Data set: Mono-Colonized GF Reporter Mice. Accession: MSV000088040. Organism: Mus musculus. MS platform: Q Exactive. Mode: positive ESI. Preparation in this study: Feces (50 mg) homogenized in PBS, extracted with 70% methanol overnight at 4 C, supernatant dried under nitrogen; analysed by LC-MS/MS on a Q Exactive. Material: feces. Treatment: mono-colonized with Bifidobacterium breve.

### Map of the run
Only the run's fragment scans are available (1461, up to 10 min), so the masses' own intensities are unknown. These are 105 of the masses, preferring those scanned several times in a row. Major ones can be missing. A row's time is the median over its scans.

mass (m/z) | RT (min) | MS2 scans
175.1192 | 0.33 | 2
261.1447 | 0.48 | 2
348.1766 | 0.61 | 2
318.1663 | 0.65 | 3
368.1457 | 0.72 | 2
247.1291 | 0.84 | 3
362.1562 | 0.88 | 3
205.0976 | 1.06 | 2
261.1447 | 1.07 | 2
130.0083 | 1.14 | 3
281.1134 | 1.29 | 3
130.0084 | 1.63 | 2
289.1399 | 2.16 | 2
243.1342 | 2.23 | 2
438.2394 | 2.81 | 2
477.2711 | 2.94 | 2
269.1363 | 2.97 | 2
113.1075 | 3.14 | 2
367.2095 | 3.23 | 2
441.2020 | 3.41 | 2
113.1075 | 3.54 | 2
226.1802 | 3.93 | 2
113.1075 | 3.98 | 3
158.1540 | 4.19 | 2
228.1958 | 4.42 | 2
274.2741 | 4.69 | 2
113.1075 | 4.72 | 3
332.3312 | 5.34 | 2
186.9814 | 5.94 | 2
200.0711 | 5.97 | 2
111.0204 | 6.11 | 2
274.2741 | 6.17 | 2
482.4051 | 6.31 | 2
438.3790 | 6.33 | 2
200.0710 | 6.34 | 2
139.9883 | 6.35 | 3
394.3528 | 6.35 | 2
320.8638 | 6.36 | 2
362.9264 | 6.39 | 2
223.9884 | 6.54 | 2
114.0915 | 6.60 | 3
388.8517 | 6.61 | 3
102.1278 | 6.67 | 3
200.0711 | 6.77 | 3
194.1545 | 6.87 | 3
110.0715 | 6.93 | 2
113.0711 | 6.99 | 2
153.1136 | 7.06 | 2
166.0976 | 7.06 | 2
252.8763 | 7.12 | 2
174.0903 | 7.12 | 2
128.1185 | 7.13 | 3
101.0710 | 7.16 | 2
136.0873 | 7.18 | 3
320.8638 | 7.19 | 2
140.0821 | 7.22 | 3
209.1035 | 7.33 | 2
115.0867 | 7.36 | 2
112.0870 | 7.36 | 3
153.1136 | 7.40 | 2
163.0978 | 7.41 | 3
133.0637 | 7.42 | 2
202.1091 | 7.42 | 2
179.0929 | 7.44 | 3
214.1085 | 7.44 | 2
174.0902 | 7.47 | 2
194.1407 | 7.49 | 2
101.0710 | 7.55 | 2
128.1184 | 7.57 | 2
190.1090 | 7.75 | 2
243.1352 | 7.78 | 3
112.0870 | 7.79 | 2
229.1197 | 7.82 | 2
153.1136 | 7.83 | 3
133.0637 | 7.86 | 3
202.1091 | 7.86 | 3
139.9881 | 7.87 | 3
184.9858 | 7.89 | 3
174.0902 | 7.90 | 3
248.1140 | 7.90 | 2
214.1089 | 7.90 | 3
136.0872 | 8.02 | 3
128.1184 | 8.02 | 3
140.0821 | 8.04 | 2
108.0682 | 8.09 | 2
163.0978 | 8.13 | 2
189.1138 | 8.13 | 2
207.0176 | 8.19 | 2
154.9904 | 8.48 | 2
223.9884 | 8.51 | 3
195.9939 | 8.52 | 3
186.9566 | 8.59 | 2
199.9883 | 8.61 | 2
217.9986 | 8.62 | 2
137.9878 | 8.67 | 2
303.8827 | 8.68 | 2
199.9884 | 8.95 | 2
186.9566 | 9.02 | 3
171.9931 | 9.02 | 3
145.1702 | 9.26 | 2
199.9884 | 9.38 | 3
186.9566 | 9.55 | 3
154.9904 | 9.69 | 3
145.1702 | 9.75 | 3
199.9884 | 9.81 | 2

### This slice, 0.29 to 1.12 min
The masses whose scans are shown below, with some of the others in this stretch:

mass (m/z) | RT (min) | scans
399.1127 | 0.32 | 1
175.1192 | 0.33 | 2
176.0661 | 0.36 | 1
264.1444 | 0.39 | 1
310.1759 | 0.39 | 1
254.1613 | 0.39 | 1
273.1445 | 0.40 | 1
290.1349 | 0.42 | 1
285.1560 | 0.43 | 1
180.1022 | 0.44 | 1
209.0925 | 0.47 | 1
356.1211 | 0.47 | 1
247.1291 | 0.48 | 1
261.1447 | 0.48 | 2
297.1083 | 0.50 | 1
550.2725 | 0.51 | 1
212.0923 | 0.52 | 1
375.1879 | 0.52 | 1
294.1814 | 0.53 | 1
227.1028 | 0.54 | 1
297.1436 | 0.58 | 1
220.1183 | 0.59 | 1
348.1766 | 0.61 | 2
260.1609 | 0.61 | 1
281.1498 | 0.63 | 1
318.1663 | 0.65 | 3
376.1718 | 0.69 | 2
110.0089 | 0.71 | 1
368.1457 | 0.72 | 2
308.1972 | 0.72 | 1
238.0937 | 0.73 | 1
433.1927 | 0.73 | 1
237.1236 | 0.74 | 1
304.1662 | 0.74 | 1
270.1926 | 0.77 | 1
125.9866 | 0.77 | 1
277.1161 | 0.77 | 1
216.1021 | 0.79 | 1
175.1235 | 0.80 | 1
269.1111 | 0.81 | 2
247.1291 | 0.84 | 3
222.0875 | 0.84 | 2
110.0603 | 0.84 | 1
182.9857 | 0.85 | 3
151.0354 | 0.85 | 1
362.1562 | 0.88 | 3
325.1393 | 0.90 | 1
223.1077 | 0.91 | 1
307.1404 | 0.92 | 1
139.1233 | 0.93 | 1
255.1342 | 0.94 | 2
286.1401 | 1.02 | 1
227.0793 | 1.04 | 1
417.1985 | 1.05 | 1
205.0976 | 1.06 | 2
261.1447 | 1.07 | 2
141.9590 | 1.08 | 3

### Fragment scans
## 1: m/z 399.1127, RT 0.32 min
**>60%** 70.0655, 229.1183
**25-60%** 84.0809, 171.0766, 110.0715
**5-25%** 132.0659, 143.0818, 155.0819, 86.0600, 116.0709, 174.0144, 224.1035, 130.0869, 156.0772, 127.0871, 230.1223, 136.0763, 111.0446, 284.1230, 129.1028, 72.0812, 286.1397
Low-mass fragments fit 171.0766 C7H11N2O3+, 155.0819 C7H11N2O2+, 143.0818 C6H11N2O2+, 136.0763 C8H10NO+, 132.0659 C5H10NO3+, 130.0869 C6H12NO2+, 129.1028 C6H13N2O+, 127.0871 C6H11N2O+, 116.0709 C5H10NO2+, 111.0446 C6H7O2+, 110.0715 C5H8N3+, 86.0600 C4H8NO+, 84.0809 C5H10N+, 72.0812 C4H10N+, 70.0655 C4H8N+. Often a marker: 110.0715 (histidine immonium), 84.0809 (lysine or pipecolate immonium), 70.0655 (proline immonium); isomers are possible. Ranked ion formulas (unconfirmed): C19H19N4O4S+, score 0.47.

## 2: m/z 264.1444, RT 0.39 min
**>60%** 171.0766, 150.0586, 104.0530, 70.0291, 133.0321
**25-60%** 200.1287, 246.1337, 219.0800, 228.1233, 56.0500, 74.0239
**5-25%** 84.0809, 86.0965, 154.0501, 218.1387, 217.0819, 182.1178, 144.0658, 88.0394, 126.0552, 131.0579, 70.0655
The ion is C11H22NO6+. A better scan would help confirm this. Some main peaks are unassigned, so the spectrum may be mixed.

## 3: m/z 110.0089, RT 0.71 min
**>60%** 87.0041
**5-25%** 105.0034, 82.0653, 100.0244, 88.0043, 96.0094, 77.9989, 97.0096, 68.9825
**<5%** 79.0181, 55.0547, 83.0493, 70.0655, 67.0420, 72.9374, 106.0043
Likely magnesium adduct ion: MgC3H4NO2+. Confidence 0.94.

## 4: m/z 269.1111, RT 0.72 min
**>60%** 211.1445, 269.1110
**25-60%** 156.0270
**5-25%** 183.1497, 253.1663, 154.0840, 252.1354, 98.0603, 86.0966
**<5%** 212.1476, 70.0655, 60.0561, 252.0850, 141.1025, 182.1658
C10H18N2NaO5+; most likely C10H18N2O5 as [M+Na]+. No structure assigned.

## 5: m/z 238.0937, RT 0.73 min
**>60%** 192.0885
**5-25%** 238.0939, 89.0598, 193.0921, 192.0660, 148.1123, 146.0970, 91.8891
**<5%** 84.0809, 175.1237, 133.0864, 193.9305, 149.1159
Tentative composition C9H12N5O3+. Confidence 0.80.
Annotated peaks: 238.0939 C9H12N5O3+ precursor | 192.0885 C8H10N5O+ (loss of CH2O2) | 89.0598 C4H9O2+ | 84.0809 C5H10N+
Candidates for C9H11N5O3 [M+H]+, with the chance of each: Sepiapterin, CC(O)C(=O)C1=Nc2c([nH]c(N)nc2=O)NC1 (0.32) | other (0.68)

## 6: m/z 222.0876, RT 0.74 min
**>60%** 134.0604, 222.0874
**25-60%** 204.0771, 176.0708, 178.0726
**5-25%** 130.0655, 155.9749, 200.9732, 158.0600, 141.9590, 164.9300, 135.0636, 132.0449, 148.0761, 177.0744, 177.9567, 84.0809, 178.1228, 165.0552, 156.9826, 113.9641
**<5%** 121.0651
Tentative composition C10H12N3O3+. This spectrum alone may not be enough to confirm it. Confidence 0.78.
Annotated peaks: 222.0874 C10H12N3O3+ precursor | 204.0771 C10H10N3O2+ (loss of H2O) | 165.0552 C9H9O3+ (loss of CH3N3) | 148.0761 C9H10NO+ (loss of CH2N2O2) | 134.0604 C8H8NO+ (loss of C2H4N2O2) | 132.0449 C8H6NO+ (loss of C2H6N2O2) | 130.0655 C9H8N+ (loss of CH4N2O3) | 121.0651 C8H9O+
Candidates for C10H11N3O3 [M+H]+, with the chance of each: phorbatopsin B, NC1=NC(=O)C(C(O)c2ccc(O)cc2)N1 (0.12) | other (0.88)

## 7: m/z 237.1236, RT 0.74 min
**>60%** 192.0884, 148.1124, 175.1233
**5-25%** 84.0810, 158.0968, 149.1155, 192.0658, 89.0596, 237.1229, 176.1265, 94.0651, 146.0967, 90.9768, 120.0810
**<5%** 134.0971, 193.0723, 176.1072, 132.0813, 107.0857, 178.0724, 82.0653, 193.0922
Tentative composition C12H17N2O3+. Confidence 0.78.
Annotated peaks: 237.1229 C12H17N2O3+ precursor | 192.0658 C10H10NO3+ (loss of C2H7N) | 176.1072 C11H14NO+ (loss of CH3NO2) | 175.1233 C11H15N2+ (loss of CH2O3) | 158.0968 C11H12N+ (loss of CH5NO3) | 148.1124 C10H14N+ (loss of C2H3NO3) | 146.0967 C10H12N+ (loss of C2H5NO3) | 134.0971 C9H12N+ | 120.0810 C8H10N+ | 94.0651 C6H8N+ | 84.0810 C5H10N+
Candidates for C12H18N2O4 [M+H-H2O]+, with the chance of each: pyrraline, NC(CCCCn1c(C=O)ccc1CO)C(=O)O (0.23) | other (0.77)

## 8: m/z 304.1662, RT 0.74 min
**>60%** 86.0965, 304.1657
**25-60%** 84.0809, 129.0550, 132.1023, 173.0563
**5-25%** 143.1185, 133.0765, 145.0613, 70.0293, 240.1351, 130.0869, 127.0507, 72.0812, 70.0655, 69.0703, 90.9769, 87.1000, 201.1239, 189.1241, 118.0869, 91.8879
C16H22N3O3+; most likely C16H21N3O3 as [M+H]+. No structure assigned. A better scan would help confirm this. Confidence 0.72.
Annotated peaks: 304.1657 C16H22N3O3+ precursor | 240.1351 C11H18N3O3+ (loss of C5H4) | 201.1239 C9H17N2O3+ | 189.1241 C8H17N2O3+ | 145.0613 C5H9N2O3+ | 143.1185 C7H15N2O+ | 133.0765 C8H9N2+ | 132.1023 C6H14NO2+ | 130.0869 C6H12NO2+ | 129.0550 C6H9O3+ | 127.0507 C5H7N2O2+ | 118.0869 C5H12NO2+ | 86.0965 C5H12N+ | 84.0809 C5H10N+ | 72.0812 C4H10N+ | 70.0655 C4H8N+ | 70.0293 C3H4NO+ | 69.0703 C5H9+

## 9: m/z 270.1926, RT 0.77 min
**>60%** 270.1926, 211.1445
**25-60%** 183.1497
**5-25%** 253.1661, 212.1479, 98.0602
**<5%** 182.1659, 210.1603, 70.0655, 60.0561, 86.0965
Tentatively cyclo(L-Leu-Arg), CC(C)CC1NC(=O)C(CCCNC(=N)N)NC1=O or a related isomer (C12H23N5O2, [M+H]+). Confidence 0.51. Class: Carboxylic acids and derivatives.
Annotated peaks: 270.1926 C12H24N5O2+ precursor | 253.1661 C12H21N4O2+ (loss of NH3) | 211.1445 C11H19N2O2+ (loss of CH5N3) | 183.1497 C10H19N2O+ (loss of C2H5N3O) | 98.0602 C5H8NO+
Candidates for C12H23N5O2 [M+H]+, with the chance of each: cyclo(L-Leu-Arg), CC(C)CC1NC(=O)C(CCCNC(=N)N)NC1=O (0.36) | CCC(C)C1NC(=O)C(CCCNC(=N)N)NC1=O (in silico) (0.08) | other (0.56)

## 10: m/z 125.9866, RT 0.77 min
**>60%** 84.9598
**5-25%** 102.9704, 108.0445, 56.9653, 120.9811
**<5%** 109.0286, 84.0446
Likely calcium adduct ion: CaC3H4NO2+. Confidence 0.65.

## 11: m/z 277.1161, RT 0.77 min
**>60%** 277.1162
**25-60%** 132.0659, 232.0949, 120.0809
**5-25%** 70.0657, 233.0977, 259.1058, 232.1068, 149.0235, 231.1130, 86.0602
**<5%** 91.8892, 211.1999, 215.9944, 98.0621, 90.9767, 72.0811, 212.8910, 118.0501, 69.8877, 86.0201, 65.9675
Tentative composition C12H18N2NaO4+. A better scan would help confirm this. Confidence 0.85.
Annotated peaks: 277.1162 C12H18N2NaO4+ precursor | 259.1058 C12H16N2NaO3+ (loss of H2O) | 232.0949 C11H15NNaO3+ (loss of CH3NO) | 149.0235 C8H5O3+ | 132.0659 C5H10NO3+ | 120.0809 C8H10N+ | 118.0501 C4H8NO3+ | 86.0602 C4H8NO+ | 72.0811 C4H10N+ | 70.0657 C4H8N+

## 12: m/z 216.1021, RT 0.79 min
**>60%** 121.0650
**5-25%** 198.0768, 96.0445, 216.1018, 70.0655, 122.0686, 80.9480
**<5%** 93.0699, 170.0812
C13H14NO2+; most likely C13H13NO2 as [M+H]+. No structure assigned. Confidence 0.76.
Annotated peaks: 216.1018 C13H14NO2+ precursor | 121.0650 C8H9O+ (loss of C5H5NO) | 96.0445 C5H6NO+ | 93.0699 C7H9+ | 70.0655 C4H8N+
Candidates for C13H14NO2 [M]+, with the chance of each: Oc1ccc(CC[n+]2cccc(O)c2)cc1 (in silico) (0.19) | other (0.81)

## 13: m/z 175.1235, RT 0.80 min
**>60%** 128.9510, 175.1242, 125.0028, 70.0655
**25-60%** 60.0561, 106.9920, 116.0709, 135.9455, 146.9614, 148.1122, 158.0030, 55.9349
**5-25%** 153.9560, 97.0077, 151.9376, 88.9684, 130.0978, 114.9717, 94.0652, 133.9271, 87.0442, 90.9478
The ion is C11H15N2+. May be an in-source fragment. Some main peaks are unassigned, so the spectrum may be mixed.

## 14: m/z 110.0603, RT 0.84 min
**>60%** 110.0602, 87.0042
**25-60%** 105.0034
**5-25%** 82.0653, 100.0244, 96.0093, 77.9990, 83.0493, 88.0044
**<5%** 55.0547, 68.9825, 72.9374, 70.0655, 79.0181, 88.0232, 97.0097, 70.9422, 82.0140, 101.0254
Tentative composition C6H8NO+. This spectrum alone may not be enough to confirm it. Some main peaks are unassigned, so the spectrum may be mixed.

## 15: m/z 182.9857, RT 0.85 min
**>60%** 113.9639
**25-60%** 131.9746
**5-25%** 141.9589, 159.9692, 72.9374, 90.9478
Reads as inorganic or metal-containing ion. Confidence 0.80.

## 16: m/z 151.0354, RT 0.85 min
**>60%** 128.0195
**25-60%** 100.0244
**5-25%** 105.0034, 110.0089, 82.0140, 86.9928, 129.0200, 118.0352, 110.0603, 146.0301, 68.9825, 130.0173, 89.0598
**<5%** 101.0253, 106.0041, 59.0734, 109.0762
Likely magnesium adduct ion: MgC5H7N2O2+. Confidence 0.79.

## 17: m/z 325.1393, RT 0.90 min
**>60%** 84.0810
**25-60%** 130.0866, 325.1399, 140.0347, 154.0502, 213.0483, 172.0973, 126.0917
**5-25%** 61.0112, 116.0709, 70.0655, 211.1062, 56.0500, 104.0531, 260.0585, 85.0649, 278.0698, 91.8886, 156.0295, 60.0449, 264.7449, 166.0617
Tentative composition C15H21N2O6+. Confidence 0.51.
Annotated peaks: 325.1399 C15H21N2O6+ precursor | 172.0973 C8H14NO3+ | 156.0295 C6H6NO4+ | 154.0502 C7H8NO3+ | 140.0347 C6H6NO3+ | 130.0866 C6H12NO2+ | 126.0917 C7H12NO+ | 116.0709 C5H10NO2+ | 85.0649 C5H9O+ | 84.0810 C5H10N+ | 70.0655 C4H8N+ | 60.0449 C2H6NO+ | 56.0500 C3H6N+

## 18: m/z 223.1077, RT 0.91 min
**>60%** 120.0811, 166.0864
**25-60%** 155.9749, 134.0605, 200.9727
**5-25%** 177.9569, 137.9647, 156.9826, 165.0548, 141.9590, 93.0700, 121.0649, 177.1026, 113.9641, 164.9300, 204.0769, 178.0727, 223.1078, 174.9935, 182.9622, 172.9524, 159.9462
[M+H]+ of C11H14N2O3; probably Glycyl-phenylalanine, NCC(=O)NC(Cc1ccccc1)C(=O)O or a near isomer. Confidence 0.86. Class: Carboxylic acids and derivatives.
Annotated peaks: 223.1078 C11H15N2O3+ precursor | 177.1026 C10H13N2O+ (loss of CH2O2) | 166.0864 C9H12NO2+ (loss of C2H3NO) | 165.0548 C9H9O3+ (loss of C2H6N2) | 134.0605 C8H8NO+ (loss of C3H7NO2) | 121.0649 C8H9O+ | 120.0811 C8H10N+ | 93.0700 C7H9+

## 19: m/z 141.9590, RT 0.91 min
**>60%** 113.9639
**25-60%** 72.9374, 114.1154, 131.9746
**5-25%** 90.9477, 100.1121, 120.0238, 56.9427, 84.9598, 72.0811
Reads as inorganic or metal-containing ion. Confidence 0.80.

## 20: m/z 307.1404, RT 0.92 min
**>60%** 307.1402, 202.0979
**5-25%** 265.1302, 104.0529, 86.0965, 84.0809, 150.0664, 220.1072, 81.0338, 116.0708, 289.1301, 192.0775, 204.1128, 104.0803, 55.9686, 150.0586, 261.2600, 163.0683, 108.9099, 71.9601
Tentative composition C14H19N4O4+. Confidence 0.84. Class: Carboxylic acids and derivatives.
Annotated peaks: 307.1402 C14H19N4O4+ precursor | 289.1301 C14H17N4O3+ (loss of H2O) | 265.1302 C12H17N4O3+ (loss of C2H2O) | 204.1128 C11H14N3O+ | 202.0979 C11H12N3O+ | 192.0775 C9H10N3O2+ | 150.0664 C7H8N3O+ | 116.0708 C5H10NO2+ | 86.0965 C5H12N+ | 84.0809 C5H10N+ | 81.0338 C5H5O+

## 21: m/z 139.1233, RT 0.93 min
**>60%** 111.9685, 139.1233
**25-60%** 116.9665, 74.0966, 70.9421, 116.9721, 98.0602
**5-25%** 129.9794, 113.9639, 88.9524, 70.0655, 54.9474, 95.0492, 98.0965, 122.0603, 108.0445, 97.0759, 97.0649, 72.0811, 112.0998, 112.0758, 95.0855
Tentative composition C8H15N2+. This spectrum alone may not be enough to confirm it. Some main peaks are unassigned, so the spectrum may be mixed.

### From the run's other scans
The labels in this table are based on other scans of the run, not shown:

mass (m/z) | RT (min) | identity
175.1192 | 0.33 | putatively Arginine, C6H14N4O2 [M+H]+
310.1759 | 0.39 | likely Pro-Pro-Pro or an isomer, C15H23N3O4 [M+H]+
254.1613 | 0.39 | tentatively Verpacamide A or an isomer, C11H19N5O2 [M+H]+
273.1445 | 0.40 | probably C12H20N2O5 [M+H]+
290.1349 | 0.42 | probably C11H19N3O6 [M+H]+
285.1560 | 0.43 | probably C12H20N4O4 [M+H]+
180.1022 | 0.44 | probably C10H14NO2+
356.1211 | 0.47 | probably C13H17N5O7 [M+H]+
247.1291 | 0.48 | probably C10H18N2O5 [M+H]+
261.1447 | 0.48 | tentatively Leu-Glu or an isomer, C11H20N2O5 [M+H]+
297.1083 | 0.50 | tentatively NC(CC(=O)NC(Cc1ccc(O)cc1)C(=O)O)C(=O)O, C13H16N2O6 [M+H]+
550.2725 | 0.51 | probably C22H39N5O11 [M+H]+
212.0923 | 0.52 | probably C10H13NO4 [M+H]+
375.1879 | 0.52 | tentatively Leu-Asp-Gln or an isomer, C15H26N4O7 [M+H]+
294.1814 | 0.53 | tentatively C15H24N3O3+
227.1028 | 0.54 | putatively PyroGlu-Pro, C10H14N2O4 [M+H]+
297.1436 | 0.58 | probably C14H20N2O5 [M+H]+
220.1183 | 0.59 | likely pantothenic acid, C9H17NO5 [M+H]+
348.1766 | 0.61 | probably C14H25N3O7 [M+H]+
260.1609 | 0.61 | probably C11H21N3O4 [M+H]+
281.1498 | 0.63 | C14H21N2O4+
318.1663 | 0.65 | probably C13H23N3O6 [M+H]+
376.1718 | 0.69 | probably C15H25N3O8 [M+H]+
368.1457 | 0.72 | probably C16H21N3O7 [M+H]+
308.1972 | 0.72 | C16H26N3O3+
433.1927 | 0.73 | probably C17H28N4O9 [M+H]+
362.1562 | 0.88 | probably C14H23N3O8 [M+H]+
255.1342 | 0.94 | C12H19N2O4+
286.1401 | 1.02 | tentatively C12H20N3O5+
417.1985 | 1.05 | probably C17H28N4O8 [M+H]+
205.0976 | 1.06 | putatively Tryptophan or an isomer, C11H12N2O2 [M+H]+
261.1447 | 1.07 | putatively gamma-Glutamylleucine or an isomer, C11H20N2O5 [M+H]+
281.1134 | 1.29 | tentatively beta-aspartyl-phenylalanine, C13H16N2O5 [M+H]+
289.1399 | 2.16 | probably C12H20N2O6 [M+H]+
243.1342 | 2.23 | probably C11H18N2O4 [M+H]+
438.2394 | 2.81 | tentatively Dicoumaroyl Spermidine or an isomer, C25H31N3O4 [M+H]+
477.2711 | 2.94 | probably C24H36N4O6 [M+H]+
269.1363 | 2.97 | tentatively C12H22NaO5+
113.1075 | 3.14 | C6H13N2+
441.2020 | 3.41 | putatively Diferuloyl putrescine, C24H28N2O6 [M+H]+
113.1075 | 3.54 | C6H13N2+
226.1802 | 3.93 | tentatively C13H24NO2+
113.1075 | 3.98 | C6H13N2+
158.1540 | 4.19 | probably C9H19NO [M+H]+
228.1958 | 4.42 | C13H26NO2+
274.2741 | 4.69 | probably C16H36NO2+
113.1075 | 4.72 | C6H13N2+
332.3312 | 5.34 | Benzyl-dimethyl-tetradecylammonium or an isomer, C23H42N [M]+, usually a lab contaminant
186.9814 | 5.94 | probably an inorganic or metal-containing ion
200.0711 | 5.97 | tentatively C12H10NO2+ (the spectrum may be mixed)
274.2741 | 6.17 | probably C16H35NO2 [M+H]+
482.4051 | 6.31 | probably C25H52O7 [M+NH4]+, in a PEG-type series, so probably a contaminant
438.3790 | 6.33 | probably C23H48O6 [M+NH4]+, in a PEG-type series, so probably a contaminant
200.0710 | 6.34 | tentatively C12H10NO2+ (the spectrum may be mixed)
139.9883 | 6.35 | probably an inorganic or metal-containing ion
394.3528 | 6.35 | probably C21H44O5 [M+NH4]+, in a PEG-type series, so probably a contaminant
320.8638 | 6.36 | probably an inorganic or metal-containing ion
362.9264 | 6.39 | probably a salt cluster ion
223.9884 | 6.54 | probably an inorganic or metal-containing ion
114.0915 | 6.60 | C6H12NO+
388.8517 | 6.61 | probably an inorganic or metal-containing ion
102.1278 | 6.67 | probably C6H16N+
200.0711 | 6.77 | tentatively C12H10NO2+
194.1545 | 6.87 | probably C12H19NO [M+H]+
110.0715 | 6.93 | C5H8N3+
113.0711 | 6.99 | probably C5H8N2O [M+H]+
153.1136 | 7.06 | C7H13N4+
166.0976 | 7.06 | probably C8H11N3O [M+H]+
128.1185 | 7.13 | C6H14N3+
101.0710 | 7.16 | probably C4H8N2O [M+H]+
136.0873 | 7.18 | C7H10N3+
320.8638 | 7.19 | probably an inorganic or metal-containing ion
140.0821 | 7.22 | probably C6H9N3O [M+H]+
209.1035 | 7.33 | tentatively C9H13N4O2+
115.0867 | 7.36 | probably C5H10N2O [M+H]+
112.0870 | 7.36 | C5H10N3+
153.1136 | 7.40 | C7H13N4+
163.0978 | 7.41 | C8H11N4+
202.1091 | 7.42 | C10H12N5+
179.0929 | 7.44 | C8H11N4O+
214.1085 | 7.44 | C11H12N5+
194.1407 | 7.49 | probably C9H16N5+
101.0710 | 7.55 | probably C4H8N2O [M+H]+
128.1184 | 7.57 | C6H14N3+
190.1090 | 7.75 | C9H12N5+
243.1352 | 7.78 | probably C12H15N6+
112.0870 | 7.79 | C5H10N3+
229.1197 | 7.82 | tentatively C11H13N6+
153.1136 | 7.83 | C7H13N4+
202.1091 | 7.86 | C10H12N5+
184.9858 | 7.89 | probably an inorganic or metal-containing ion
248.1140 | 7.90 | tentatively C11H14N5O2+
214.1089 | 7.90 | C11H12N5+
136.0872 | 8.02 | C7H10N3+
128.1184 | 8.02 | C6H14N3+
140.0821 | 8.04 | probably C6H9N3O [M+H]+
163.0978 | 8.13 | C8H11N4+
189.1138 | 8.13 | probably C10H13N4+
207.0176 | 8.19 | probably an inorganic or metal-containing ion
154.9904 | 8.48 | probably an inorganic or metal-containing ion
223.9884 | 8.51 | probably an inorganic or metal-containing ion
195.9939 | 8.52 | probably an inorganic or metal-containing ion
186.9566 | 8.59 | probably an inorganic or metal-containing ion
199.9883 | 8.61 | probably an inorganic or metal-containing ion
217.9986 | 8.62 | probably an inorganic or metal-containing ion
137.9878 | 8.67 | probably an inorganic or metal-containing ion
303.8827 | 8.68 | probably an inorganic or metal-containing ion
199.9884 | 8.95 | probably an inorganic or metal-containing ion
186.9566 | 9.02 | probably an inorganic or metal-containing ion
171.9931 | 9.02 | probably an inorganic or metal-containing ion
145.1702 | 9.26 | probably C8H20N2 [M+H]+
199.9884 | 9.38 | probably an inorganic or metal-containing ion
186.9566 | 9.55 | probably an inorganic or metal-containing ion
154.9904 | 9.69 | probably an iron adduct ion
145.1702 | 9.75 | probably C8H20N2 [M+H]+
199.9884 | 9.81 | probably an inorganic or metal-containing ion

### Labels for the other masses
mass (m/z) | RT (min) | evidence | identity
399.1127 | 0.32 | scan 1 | unknown
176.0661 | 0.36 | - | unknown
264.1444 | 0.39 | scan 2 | probably C11H22NO6+ (the spectrum may be mixed)
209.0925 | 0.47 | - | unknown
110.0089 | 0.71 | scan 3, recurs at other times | probably a magnesium adduct ion (perhaps background, or a peak's tail)
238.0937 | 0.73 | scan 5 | tentatively C9H12N5O3+
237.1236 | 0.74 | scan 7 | tentatively C12H17N2O3+
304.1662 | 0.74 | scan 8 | probably C16H21N3O3 [M+H]+
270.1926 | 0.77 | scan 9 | tentatively cyclo(L-Leu-Arg) or an isomer, C12H23N5O2 [M+H]+
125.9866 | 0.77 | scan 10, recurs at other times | probably a calcium adduct ion (perhaps background, or a peak's tail)
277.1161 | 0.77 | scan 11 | tentatively C12H18N2NaO4+
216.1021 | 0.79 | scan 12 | probably C13H13NO2 [M+H]+
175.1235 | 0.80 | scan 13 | probably C11H15N2+ (the spectrum may be mixed)
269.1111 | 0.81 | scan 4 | probably C10H18N2O5 [M+Na]+
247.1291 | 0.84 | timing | probably [M+H]+ of the molecule that gives 269.1111 (C10H18N2O5)
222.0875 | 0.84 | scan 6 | tentatively C10H12N3O3+
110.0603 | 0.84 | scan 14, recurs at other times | tentatively C6H8NO+ (the spectrum may be mixed) (perhaps background, or a peak's tail)
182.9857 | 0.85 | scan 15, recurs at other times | probably an inorganic or metal-containing ion (perhaps background, or a peak's tail)
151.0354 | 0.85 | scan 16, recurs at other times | probably a magnesium adduct ion (perhaps background, or a peak's tail)
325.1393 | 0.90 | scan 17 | tentatively C15H21N2O6+
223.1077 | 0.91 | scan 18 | likely Glycyl-phenylalanine or an isomer, C11H14N2O3 [M+H]+
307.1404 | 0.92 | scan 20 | tentatively C14H19N4O4+
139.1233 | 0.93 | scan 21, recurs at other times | tentatively C8H15N2+ (the spectrum may be mixed) (perhaps background, or a peak's tail)
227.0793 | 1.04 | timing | probably [M+Na]+ of the molecule that gives 205.0976 (putatively Tryptophan or an isomer)
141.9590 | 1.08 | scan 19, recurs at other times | probably an inorganic or metal-containing ion (perhaps background, or a peak's tail)
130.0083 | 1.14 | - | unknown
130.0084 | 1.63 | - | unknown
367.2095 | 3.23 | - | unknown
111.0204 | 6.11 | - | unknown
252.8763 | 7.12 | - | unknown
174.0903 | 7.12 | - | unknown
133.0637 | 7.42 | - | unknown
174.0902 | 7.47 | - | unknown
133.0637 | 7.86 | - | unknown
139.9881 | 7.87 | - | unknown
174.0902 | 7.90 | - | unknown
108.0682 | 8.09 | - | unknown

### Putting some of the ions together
- At 0.81 min, 2 masses probably come from one molecule, C10H18N2O5: 269.1111 [M+Na]+ and 247.1291 [M+H]+.
- At 1.06 min, 2 masses probably come from one molecule, putatively Tryptophan or an isomer (C11H12N2O2): 205.0976 [M+H]+ and 227.0793 [M+Na]+.